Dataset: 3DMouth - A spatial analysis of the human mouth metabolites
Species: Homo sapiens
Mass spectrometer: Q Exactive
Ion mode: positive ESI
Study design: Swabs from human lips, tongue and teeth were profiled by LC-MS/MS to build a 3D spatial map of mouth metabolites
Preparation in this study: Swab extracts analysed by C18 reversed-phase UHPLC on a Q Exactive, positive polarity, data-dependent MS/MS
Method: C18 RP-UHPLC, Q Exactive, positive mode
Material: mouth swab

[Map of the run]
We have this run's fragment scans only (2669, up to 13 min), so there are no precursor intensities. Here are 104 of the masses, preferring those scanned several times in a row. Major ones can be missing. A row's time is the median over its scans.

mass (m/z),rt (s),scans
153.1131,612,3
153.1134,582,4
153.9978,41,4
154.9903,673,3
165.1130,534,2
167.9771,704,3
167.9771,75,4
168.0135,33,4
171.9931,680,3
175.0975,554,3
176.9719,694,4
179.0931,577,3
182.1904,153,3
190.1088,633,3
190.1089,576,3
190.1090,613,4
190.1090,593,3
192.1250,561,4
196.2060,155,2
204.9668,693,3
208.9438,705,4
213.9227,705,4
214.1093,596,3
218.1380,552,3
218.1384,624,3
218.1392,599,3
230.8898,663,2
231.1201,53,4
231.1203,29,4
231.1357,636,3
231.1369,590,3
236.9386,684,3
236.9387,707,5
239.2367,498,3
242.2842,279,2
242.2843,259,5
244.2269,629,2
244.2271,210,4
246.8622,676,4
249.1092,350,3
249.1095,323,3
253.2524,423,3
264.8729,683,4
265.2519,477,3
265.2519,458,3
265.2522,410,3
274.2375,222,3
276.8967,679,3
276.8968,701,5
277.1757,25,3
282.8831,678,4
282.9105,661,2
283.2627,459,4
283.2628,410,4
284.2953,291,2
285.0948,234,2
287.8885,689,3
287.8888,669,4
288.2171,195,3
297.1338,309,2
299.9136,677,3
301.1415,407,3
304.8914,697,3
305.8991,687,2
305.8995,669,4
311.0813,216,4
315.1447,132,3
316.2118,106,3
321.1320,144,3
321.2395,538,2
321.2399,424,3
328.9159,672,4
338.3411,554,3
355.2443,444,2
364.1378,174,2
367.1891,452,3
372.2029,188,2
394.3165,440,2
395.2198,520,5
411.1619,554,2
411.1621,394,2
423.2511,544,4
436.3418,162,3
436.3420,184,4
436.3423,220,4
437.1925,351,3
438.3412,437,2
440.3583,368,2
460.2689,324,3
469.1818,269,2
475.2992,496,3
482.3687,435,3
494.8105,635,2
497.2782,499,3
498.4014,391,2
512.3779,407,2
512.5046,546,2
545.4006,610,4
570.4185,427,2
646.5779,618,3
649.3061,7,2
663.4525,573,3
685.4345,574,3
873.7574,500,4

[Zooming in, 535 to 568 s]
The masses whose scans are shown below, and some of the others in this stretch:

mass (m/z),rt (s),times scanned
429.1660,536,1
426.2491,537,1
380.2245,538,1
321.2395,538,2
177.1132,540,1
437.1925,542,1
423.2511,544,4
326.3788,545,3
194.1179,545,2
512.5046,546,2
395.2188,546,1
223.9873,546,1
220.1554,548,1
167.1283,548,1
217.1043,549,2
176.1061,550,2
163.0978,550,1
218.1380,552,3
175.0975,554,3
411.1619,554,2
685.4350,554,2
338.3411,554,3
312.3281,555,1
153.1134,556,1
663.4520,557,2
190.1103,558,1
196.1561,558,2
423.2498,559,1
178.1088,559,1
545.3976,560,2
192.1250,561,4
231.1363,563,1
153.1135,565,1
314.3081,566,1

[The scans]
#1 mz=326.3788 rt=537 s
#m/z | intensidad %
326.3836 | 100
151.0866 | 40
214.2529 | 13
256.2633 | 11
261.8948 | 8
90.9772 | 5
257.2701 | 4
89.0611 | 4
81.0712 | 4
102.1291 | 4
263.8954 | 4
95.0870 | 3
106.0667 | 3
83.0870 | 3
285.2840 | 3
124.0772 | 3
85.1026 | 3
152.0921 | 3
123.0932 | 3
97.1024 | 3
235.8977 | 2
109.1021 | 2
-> Low-mass fragments fit 124.0772 C7H10NO+, 123.0932 C7H11N2+, 106.0667 C7H8N+, 102.1291 C6H16N+, 97.1024 C7H13+, 95.0870 C7H11+, 89.0611 C4H9O2+, 85.1026 C6H13+, 83.0870 C6H11+, 81.0712 C6H9+.

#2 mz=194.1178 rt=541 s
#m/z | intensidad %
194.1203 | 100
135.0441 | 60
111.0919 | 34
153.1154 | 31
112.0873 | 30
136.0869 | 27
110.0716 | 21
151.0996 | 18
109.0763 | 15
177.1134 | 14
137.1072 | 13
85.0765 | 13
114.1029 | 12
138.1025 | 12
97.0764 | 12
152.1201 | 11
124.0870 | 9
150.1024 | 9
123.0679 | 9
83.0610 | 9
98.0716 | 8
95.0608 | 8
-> The ion is C11H16NO2+. A better scan would help confirm this.

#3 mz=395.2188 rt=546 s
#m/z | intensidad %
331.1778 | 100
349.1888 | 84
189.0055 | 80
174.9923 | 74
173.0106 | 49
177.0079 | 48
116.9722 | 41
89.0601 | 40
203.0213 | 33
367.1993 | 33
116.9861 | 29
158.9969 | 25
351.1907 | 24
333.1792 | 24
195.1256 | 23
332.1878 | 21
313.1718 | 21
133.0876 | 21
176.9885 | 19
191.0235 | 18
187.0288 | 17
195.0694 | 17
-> Low-mass fragments fit 89.0601 C4H9O2+.

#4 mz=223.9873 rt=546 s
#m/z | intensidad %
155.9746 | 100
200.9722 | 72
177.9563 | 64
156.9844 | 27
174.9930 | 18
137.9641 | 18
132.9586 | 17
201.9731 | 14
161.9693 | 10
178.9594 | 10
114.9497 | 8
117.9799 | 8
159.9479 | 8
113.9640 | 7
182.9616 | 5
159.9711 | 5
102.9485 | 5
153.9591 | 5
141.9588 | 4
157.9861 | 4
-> Likely inorganic or metal-containing ion.

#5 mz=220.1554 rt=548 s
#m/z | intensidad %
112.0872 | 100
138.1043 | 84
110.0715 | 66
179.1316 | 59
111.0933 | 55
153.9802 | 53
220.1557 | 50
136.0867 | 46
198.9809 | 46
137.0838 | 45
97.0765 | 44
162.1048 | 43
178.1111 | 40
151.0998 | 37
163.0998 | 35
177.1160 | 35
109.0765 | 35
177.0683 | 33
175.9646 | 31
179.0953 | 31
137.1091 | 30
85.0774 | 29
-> Ion formula probably C11H18N5+.
Peaks:
  220.1557 C11H18N5+ precursor
  179.1316 C9H15N4+ (C2H3N lost)
  178.1111 C8H12N5+ (C3H6 lost)
  163.0998 C8H11N4+ (C3H7N lost)
  162.1048 C9H12N3+ (C2H6N2 lost)
  151.0998 C7H11N4+ (C4H7N lost)
  138.1043 C7H12N3+ (C4H6N2 lost)
  137.1091 C8H13N2+ (C3H5N3 lost)
  137.0838 C6H9N4+ (C5H9N lost)
  136.0867 C7H10N3+ (C4H8N2 lost)
  112.0872 C5H10N3+
  111.0933 C6H11N2+
  110.0715 C5H8N3+
  109.0765 C6H9N2+
  97.0765 C5H9N2+
  85.0774 C4H9N2+

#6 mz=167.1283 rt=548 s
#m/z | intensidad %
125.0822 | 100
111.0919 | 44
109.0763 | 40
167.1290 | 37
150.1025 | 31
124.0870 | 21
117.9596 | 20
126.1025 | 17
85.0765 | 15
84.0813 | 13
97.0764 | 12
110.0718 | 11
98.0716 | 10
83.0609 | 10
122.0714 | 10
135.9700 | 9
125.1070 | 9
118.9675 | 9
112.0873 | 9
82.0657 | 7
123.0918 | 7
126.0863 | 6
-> Ion C8H15N4+, likely [M+H]+ of C8H14N4; structure open.
Peaks:
  167.1290 C8H15N4+ precursor
  150.1025 C8H12N3+ (NH3 lost)
  126.1025 C6H12N3+ (C2H3N lost)
  125.1070 C7H13N2+ (CH2N2 lost)
  125.0822 C5H9N4+ (C3H6 lost)
  124.0870 C6H10N3+ (C2H5N lost)
  123.0918 C7H11N2+ (CH4N2 lost)
  122.0714 C6H8N3+ (C2H7N lost)
  112.0873 C5H10N3+ (C3H5N lost)
  111.0919 C6H11N2+ (C2H4N2 lost)
  110.0718 C5H8N3+ (C3H7N lost)
  109.0763 C6H9N2+ (C2H6N2 lost)
  98.0716 C4H8N3+ (C4H7N lost)
  97.0764 C5H9N2+ (C3H6N2 lost)
  85.0765 C4H9N2+ (C4H6N2 lost)
  84.0813 C5H10N+ (C3H5N3 lost)
  83.0609 C4H7N2+ (C4H8N2 lost)
  82.0657 C5H8N+ (C3H7N3 lost)

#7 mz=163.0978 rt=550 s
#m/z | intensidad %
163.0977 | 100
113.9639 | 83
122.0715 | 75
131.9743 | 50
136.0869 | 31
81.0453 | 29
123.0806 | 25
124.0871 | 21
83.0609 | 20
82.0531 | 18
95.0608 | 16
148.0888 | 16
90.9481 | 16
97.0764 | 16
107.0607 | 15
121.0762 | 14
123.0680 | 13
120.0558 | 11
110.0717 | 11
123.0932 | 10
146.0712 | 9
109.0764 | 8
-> The ion is C8H11N4+.
Peaks:
  163.0977 C8H11N4+ precursor
  146.0712 C8H8N3+ (NH3 lost)
  136.0869 C7H10N3+ (HCN lost)
  124.0871 C6H10N3+ (C2HN lost)
  123.0932 C7H11N2+ (CN2 lost)
  123.0680 C5H7N4+ (C3H4 lost)
  122.0715 C6H8N3+ (C2H3N lost)
  121.0762 C7H9N2+ (CH2N2 lost)
  120.0558 C6H6N3+ (C2H5N lost)
  110.0717 C5H8N3+ (C3H3N lost)
  109.0764 C6H9N2+ (C2H2N2 lost)
  107.0607 C6H7N2+ (C2H4N2 lost)
  97.0764 C5H9N2+ (C3H2N2 lost)
  95.0608 C5H7N2+ (C3H4N2 lost)
  83.0609 C4H7N2+ (C4H4N2 lost)
  81.0453 C4H5N2+ (C4H6N2 lost)

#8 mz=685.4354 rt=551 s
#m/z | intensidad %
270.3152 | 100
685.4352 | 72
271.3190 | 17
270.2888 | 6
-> The ion is C42H63NaO4P+. This ion alone may not settle the call. Some main peaks are unassigned, so the spectrum may be mixed.

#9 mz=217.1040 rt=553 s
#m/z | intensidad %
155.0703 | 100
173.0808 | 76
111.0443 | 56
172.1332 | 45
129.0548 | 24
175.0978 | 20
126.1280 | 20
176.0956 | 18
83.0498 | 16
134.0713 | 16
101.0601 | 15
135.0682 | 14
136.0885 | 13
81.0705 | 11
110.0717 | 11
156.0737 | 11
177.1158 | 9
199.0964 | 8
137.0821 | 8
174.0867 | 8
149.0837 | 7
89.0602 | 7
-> Low-mass fragments fit 89.0602 C4H9O2+, 81.0705 C6H9+.

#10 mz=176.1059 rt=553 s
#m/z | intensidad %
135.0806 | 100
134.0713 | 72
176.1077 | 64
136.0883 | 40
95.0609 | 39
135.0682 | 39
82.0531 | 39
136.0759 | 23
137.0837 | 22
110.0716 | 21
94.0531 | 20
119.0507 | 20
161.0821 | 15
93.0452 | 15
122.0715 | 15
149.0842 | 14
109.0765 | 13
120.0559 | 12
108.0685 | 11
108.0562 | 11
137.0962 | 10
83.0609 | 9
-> Ion formula probably C11H14NO+. A better scan would help confirm this.
Peaks:
  176.1077 C11H14NO+ precursor
  137.0962 C9H13O+ (C2HN lost)
  136.0759 C8H10NO+ (C3H4 lost)
  135.0806 C9H11O+ (C2H3N lost)
  119.0507 C8H7O+ (C3H7N lost)

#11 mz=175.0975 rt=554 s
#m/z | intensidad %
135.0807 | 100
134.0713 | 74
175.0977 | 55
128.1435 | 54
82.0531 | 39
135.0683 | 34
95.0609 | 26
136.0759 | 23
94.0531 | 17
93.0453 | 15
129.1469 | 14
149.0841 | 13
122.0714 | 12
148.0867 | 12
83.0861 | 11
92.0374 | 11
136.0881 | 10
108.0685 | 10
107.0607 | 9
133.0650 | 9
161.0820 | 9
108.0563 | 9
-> Ion formula probably C9H11N4+. A better scan would help confirm this.
Peaks:
  175.0977 C9H11N4+ precursor
  161.0820 C8H9N4+ (CH2 lost)
  149.0841 C7H9N4+ (C2H2 lost)
  148.0867 C8H10N3+ (HCN lost)
  136.0881 C7H10N3+ (C2HN lost)
  135.0683 C6H7N4+ (C3H4 lost)
  134.0713 C7H8N3+ (C2H3N lost)
  122.0714 C6H8N3+ (C3H3N lost)
  108.0563 C5H6N3+ (C4H5N lost)
  107.0607 C6H7N2+ (C3H4N2 lost)
  95.0609 C5H7N2+ (C4H4N2 lost)
  93.0453 C5H5N2+ (C4H6N2 lost)

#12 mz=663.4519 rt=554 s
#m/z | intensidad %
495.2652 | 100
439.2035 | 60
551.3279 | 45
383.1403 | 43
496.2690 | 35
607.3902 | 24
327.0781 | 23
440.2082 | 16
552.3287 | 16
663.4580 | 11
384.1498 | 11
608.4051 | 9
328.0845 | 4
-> Neutral formula C42H63O4P ([M+H]+); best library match Tris(2,4-di-tert-butylphenyl)phosphate, SMILES CC(C)(C)c1ccc(OP(=O)(Oc2ccc(C(C)(C)C)cc2C(C)(C)C)Oc2ccc(C(C)(C)C)cc2C(C)(C)C)c(C(C)(C)C)c1.
Peaks:
  663.4580 C42H64O4P+ precursor
  607.3902 C38H56O4P+ (C4H8 lost)
  551.3279 C34H48O4P+
  495.2652 C30H40O4P+
  439.2035 C26H32O4P+
  383.1403 C22H24O4P+
  327.0781 C18H16O4P+

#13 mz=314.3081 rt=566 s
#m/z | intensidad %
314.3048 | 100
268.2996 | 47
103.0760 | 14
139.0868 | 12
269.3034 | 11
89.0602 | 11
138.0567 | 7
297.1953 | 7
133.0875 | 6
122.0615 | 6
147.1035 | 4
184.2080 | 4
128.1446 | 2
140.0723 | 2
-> Ion C19H40NO2+, likely [M+H]+ of C19H39NO2; structure open. A better scan would help confirm this.
Ranked candidates for C19H39NO2 [M+H]+:
  CCCCCCCCCCCCCNC(C(=O)O)C(C)CC: 0.11
  CCCCCCCCCCCCNC(CCCCC)C(=O)O (in silico): 0.03
  CCCCCCCCCCCC(NCCCCCC)C(=O)O (in silico): 0.03
  2-(heptadecylamino)acetic acid, CCCCCCCCCCCCCCCCCNCC(=O)O: 0.03
  something else: 0.80
Peaks:
  314.3048 C19H40NO2+ precursor
  268.2996 C18H38N+ (CH2O2 lost)
  184.2080 C12H26N+
  128.1446 C8H18N+
  103.0760 C5H11O2+

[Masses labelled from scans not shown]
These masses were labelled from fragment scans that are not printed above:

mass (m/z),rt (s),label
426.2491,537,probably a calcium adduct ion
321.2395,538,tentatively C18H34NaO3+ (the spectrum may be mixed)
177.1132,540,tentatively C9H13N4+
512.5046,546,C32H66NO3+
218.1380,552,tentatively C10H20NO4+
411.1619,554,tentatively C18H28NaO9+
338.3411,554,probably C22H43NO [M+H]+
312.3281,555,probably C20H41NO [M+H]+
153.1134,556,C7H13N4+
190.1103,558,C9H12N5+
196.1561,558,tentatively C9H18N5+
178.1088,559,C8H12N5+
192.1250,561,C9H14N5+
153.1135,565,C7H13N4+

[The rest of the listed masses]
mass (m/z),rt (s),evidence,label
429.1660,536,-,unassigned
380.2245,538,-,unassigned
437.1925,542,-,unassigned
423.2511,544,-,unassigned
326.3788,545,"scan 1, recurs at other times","unassigned (perhaps background, or a peak's tail)"
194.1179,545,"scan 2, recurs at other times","probably C11H16NO2+ (perhaps background, or a peak's tail)"
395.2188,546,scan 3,unassigned
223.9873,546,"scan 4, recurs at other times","probably an inorganic or metal-containing ion (perhaps background, or a peak's tail)"
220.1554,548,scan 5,tentatively C11H18N5+
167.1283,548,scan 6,probably C8H14N4 [M+H]+
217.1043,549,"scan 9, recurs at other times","unassigned (perhaps background, or a peak's tail)"
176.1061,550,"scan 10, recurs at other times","tentatively C11H14NO+ (perhaps background, or a peak's tail)"
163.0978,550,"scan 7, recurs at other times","C8H11N4+ (perhaps background, or a peak's tail)"
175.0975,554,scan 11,tentatively C9H11N4+
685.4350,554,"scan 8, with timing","probably [M+Na]+ of the molecule that gives 663.4520 (putatively Tris(2,4-di-tert-butylphenyl)phosphate), usually a lab contaminant"
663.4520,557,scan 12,"putatively Tris(2,4-di-tert-butylphenyl)phosphate, C42H63O4P [M+H]+, usually a lab contaminant"
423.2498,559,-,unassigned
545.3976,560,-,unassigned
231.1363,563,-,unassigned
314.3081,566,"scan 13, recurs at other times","probably C19H39NO2 [M+H]+ (perhaps background, or a peak's tail)"

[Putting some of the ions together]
- At 557 s, 2 masses probably come from one molecule, putatively Tris(2,4-di-tert-butylphenyl)phosphate (C42H63O4P), usually a lab contaminant: 663.4520 [M+H]+ and 685.4350 [M+Na]+.